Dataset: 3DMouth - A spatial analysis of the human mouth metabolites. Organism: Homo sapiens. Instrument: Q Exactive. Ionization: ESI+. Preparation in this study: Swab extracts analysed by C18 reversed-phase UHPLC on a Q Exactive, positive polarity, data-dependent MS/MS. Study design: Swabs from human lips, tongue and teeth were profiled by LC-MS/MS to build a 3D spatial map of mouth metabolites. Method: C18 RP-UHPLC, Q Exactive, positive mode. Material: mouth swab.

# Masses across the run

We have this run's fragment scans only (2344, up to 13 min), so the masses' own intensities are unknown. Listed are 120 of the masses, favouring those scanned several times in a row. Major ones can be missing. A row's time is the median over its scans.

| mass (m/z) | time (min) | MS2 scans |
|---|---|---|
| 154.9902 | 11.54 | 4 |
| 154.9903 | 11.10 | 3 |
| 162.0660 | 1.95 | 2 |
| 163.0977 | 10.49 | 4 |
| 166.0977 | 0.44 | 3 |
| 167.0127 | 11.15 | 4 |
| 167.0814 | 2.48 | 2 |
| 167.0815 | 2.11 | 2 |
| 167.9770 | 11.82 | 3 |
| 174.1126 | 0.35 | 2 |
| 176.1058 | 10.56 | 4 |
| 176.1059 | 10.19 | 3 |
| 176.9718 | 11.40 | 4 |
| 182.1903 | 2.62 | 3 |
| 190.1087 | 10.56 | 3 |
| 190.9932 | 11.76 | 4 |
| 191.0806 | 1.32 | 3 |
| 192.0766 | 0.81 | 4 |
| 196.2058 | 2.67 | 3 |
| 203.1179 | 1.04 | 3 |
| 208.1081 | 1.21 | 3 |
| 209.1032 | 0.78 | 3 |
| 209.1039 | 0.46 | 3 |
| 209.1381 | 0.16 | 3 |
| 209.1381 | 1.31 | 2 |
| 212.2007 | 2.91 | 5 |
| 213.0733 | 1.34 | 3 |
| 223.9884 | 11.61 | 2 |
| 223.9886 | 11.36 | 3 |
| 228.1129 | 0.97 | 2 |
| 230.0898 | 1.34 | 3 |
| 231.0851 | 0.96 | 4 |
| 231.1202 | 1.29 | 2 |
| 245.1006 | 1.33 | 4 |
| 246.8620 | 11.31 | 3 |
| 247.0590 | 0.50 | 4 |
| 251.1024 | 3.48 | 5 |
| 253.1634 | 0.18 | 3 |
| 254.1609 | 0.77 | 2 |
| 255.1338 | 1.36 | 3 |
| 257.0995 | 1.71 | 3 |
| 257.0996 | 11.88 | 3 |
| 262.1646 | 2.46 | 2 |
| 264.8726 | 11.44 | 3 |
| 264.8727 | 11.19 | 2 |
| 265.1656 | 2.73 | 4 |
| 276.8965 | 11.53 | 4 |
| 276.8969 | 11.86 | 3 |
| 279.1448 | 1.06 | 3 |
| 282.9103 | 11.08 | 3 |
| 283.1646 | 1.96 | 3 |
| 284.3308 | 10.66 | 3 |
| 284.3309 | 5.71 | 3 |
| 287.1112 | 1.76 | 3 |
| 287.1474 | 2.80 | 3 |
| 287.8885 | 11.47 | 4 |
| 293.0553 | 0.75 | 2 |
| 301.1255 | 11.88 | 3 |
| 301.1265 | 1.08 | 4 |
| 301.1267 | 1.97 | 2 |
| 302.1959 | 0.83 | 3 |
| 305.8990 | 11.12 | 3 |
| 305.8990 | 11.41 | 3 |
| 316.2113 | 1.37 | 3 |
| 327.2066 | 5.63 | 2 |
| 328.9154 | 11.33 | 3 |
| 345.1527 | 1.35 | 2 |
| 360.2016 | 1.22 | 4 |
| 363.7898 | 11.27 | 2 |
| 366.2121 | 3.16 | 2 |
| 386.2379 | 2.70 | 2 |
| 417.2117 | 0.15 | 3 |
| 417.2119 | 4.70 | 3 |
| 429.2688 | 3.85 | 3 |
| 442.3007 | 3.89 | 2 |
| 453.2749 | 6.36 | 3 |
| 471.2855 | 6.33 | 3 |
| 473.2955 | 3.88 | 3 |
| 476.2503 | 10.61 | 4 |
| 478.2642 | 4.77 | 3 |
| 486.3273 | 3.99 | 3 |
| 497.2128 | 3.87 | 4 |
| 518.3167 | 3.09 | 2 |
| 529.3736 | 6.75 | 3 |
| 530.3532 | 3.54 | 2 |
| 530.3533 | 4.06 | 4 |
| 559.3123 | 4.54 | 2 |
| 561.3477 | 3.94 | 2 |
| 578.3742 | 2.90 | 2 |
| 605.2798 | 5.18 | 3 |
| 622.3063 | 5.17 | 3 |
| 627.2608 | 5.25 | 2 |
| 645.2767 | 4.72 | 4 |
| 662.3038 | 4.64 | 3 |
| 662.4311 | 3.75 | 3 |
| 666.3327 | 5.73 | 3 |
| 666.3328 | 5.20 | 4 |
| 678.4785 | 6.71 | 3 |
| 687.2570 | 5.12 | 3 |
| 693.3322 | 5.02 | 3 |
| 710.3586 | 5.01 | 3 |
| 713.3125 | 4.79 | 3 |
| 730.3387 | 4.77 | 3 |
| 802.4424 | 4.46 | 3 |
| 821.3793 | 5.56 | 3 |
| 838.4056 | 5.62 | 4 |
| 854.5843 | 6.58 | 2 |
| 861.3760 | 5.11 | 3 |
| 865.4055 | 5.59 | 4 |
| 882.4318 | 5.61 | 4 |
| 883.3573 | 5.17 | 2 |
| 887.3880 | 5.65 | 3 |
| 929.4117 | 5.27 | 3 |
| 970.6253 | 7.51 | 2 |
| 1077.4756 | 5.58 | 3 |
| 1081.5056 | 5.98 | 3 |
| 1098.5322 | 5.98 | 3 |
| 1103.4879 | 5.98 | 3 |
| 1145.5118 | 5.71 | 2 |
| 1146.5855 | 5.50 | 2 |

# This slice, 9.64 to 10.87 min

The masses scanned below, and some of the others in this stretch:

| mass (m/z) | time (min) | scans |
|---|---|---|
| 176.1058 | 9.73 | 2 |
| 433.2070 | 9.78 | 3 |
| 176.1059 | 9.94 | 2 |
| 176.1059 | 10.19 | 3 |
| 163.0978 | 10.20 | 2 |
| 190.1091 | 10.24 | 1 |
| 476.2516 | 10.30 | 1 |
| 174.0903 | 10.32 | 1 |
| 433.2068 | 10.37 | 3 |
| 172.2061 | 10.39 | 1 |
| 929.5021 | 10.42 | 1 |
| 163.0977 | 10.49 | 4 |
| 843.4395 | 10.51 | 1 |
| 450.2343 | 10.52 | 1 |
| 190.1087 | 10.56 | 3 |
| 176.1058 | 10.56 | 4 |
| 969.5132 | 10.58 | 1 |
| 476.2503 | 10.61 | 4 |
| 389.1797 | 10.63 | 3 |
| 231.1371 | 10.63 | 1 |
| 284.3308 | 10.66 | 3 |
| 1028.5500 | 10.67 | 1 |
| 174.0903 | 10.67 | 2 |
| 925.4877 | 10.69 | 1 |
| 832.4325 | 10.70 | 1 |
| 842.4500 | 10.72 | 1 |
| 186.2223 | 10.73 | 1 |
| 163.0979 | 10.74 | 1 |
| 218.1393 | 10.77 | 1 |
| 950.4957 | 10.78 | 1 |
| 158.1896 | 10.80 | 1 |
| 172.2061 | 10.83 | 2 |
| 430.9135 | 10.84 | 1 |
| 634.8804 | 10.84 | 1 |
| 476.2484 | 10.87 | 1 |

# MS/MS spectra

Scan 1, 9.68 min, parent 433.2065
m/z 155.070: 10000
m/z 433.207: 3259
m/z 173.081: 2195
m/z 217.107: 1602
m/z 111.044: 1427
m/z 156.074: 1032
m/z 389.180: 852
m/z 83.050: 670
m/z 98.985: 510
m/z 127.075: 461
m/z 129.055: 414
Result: [M+H]+ of C20H32O10; best candidate, uncertain: 1,4,7,14,17,20-hexaoxacyclohexacosane-8,13,21,26-tetrone, O=C1CCCCC(=O)OCCOCCOC(=O)CCCCC(=O)OCCOCCO1. Confidence 0.67. Class: Carboxylic acids and derivatives.
Fragment ions:
  83.050: C5H7O+
  111.044: C6H7O2+
  127.075: C7H11O2+
  129.055: C6H9O3+
  173.081: C8H13O4+
  217.107: C10H17O5+
  389.180: C18H29O9+
  433.207: C20H33O10+ (precursor)
Candidates for C20H32O10 [M+H]+, with the chance of each:
  1,4,7,14,17,20-hexaoxacyclohexacosane-8,13,21,26-tetrone, O=C1CCCCC(=O)OCCOCCOC(=O)CCCCC(=O)OCCOCCO1: 67%
  something else: 33%

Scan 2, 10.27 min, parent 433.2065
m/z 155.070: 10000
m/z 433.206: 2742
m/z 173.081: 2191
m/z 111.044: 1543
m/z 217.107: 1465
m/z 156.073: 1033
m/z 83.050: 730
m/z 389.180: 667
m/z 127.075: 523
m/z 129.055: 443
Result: [M+H]+ of C20H32O10; best candidate, uncertain: 1,4,7,14,17,20-hexaoxacyclohexacosane-8,13,21,26-tetrone, O=C1CCCCC(=O)OCCOCCOC(=O)CCCCC(=O)OCCOCCO1. Confidence 0.67. Class: Carboxylic acids and derivatives.
Fragment ions:
  83.050: C5H7O+
  111.044: C6H7O2+
  127.075: C7H11O2+
  129.055: C6H9O3+
  173.081: C8H13O4+
  217.107: C10H17O5+
  389.180: C18H29O9+
  433.206: C20H33O10+ (precursor)
Candidates for C20H32O10 [M+H]+, with the chance of each:
  1,4,7,14,17,20-hexaoxacyclohexacosane-8,13,21,26-tetrone, O=C1CCCCC(=O)OCCOCCOC(=O)CCCCC(=O)OCCOCCO1: 67%
  something else: 33%

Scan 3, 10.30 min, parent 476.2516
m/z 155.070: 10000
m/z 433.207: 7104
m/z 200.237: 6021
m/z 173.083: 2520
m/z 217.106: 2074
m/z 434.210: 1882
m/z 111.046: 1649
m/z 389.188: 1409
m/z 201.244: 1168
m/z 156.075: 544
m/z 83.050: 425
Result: Ranked ion formulas (unconfirmed): C22H38NO10+, score 0.18. Small ions: 111.046 C6H7O2+.

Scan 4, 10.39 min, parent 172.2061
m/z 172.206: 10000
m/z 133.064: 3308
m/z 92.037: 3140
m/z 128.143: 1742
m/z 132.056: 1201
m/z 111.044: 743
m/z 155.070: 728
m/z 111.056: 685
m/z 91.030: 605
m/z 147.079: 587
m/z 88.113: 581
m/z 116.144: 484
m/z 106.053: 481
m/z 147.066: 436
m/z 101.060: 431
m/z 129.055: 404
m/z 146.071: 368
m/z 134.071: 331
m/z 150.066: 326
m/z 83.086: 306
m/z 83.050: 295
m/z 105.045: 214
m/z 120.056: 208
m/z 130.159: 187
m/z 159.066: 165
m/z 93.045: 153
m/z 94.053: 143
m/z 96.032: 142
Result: Best ion formula, uncertain: C11H26N+. The call may need more than this one scan.

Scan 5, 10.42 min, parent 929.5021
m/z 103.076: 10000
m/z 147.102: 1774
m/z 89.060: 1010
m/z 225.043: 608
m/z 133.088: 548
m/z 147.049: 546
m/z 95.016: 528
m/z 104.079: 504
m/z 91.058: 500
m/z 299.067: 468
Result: Best ion formula, uncertain: C47H77O18+. The call may need more than this one scan. Confidence 0.59.
Fragment ions:
  89.060: C4H9O2+
  103.076: C5H11O2+
  147.102: C7H15O3+

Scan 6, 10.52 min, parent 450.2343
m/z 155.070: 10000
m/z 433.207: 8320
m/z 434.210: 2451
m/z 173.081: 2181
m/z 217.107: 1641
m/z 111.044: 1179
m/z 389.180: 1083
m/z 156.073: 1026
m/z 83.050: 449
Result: [M+NH4]+ of C20H32O10, probably 1,4,7,14,17,20-hexaoxacyclohexacosane-8,13,21,26-tetrone, O=C1CCCCC(=O)OCCOCCOC(=O)CCCCC(=O)OCCOCCO1. Confidence 0.74.
Fragment ions:
  83.050: C5H7O+
  111.044: C6H7O2+
  173.081: C8H13O4+
  217.107: C10H17O5+
  389.180: C18H29O9+
  433.207: C20H33O10+
Candidates for C20H32O10 [M+NH4]+, with the chance of each:
  1,4,7,14,17,20-hexaoxacyclohexacosane-8,13,21,26-tetrone, O=C1CCCCC(=O)OCCOCCOC(=O)CCCCC(=O)OCCOCCO1: 74%
  something else: 26%

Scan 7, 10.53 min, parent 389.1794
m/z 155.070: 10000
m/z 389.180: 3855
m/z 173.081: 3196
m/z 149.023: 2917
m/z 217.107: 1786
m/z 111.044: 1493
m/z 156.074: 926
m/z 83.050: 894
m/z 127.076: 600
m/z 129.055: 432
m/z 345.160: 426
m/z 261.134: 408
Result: [M+H]+ of C18H28O9; best candidate, uncertain: 1,4,7,14,17-pentaoxacyclotricosane-8,13,18,23-tetrone, O=C1CCCCC(=O)OCCOC(=O)CCCCC(=O)OCCOCCO1. Confidence 0.65.
Fragment ions:
  83.050: C5H7O+
  111.044: C6H7O2+
  127.076: C7H11O2+
  129.055: C6H9O3+
  149.023: C8H5O3+
  173.081: C8H13O4+
  217.107: C10H17O5+
  261.134: C12H21O6+
  389.180: C18H29O9+ (precursor)
Candidates for C18H28O9 [M+H]+, with the chance of each:
  1,4,7,14,17-pentaoxacyclotricosane-8,13,18,23-tetrone, O=C1CCCCC(=O)OCCOC(=O)CCCCC(=O)OCCOCCO1: 65%
  something else: 35%

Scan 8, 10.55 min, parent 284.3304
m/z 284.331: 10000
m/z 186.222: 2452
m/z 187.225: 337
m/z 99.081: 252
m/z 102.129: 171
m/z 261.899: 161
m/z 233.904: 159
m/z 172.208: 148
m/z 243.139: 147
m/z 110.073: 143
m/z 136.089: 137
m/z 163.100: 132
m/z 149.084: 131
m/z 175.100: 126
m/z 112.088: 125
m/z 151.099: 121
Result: Best ion formula, uncertain: C19H42N+. A better scan would help confirm this. Confidence 0.81.
Fragment ions:
  102.129: C6H16N+
  172.208: C11H26N+
  186.222: C12H28N+
  284.331: C19H42N+ (precursor)

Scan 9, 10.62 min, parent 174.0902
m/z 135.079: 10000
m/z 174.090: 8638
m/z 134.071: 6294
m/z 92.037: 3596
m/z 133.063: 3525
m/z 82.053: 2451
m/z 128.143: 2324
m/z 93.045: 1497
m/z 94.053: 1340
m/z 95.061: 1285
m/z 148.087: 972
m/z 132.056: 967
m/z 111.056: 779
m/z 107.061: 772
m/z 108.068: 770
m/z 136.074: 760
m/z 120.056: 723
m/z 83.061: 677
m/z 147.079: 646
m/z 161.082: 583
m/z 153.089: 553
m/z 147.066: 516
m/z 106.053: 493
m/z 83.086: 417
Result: Unassigned.

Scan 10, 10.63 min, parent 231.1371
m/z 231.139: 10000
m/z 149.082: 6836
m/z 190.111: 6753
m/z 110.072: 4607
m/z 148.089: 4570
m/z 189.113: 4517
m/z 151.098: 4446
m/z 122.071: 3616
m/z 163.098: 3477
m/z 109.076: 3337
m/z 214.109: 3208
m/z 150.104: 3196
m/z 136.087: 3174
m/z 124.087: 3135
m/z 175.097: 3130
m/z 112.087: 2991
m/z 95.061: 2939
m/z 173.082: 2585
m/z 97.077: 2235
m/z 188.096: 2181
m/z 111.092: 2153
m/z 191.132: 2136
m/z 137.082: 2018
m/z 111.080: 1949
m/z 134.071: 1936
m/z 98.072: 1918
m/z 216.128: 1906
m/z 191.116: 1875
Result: Small ions: 109.076 C6H9N2+, 97.077 C5H9N2+, 95.061 C5H7N2+.

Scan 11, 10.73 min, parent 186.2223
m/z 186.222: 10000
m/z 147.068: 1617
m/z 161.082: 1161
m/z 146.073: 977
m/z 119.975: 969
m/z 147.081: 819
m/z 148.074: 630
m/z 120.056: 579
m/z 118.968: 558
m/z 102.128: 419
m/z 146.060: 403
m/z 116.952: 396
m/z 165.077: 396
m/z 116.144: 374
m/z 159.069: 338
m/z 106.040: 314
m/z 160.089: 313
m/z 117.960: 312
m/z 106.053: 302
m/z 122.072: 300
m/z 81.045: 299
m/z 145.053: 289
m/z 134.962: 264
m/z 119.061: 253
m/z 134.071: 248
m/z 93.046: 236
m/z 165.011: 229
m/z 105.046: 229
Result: Best ion formula, uncertain: C12H28N+. May be an in-source fragment.

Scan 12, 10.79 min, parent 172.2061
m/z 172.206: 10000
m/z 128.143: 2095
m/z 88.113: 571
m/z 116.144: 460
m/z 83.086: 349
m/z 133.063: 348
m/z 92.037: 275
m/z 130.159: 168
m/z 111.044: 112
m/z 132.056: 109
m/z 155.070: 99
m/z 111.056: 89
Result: Ion C11H26N+, likely [M+H]+ of C11H25N; structure open. Confidence 0.83. Class: Organonitrogen compounds.
Fragment ions:
  83.086: C6H11+
  88.113: C5H14N+
  116.144: C7H18N+
  128.143: C8H18N+
  130.159: C8H20N+
  172.206: C11H26N+ (precursor)

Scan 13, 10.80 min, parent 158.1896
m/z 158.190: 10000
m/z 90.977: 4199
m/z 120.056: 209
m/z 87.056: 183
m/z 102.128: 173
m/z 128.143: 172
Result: Reads as inorganic or metal-containing ion. A better scan would help confirm this. Confidence 0.69.

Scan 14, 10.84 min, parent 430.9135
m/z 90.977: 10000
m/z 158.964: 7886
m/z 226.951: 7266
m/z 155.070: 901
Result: Reads as salt cluster ion. Confidence 0.80.

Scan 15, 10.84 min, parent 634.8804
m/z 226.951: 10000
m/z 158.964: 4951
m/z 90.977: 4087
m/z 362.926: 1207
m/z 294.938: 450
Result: Reads as salt cluster ion. Confidence 0.80.

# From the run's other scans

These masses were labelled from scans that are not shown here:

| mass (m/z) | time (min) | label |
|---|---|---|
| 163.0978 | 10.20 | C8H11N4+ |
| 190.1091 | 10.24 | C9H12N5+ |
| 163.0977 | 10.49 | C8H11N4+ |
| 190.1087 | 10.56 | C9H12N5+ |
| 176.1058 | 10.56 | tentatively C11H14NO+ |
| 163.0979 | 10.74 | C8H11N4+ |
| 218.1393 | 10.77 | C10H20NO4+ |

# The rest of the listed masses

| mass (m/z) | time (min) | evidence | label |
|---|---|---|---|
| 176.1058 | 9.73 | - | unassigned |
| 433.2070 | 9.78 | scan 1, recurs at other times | tentatively 1,4,7,14,17,20-hexaoxacyclohexacosane-8,13,21,26-tetrone, C20H32O10 [M+H]+, usually a lab contaminant (perhaps background, or a peak's tail) |
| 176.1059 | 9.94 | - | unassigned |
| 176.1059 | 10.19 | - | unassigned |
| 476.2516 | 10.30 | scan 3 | unassigned |
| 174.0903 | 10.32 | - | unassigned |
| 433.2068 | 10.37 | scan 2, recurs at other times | tentatively 1,4,7,14,17,20-hexaoxacyclohexacosane-8,13,21,26-tetrone, C20H32O10 [M+H]+, usually a lab contaminant (perhaps background, or a peak's tail) |
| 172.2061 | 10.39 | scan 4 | tentatively C11H26N+ |
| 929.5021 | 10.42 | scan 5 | tentatively C47H77O18+ |
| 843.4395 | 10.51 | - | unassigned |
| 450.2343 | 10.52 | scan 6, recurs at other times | likely 1,4,7,14,17,20-hexaoxacyclohexacosane-8,13,21,26-tetrone, C20H32O10 [M+NH4]+, usually a lab contaminant (perhaps background, or a peak's tail) |
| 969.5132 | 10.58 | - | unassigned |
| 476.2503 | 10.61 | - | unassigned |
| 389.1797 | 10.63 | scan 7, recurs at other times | tentatively 1,4,7,14,17-pentaoxacyclotricosane-8,13,18,23-tetrone, C18H28O9 [M+H]+, usually a lab contaminant (perhaps background, or a peak's tail) |
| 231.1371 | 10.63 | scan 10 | unassigned |
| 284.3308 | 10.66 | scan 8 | tentatively C19H42N+ |
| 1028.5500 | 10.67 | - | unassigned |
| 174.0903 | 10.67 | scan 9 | unassigned |
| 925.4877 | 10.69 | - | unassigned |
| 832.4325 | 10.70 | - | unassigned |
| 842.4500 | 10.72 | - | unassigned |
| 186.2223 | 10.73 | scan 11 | tentatively C12H28N+ |
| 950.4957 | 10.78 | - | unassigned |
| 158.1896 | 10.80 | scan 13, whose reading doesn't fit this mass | unassigned |
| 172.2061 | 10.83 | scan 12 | probably C11H25N [M+H]+ |
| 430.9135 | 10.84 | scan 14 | probably a salt cluster ion |
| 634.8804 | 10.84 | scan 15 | probably a salt cluster ion |
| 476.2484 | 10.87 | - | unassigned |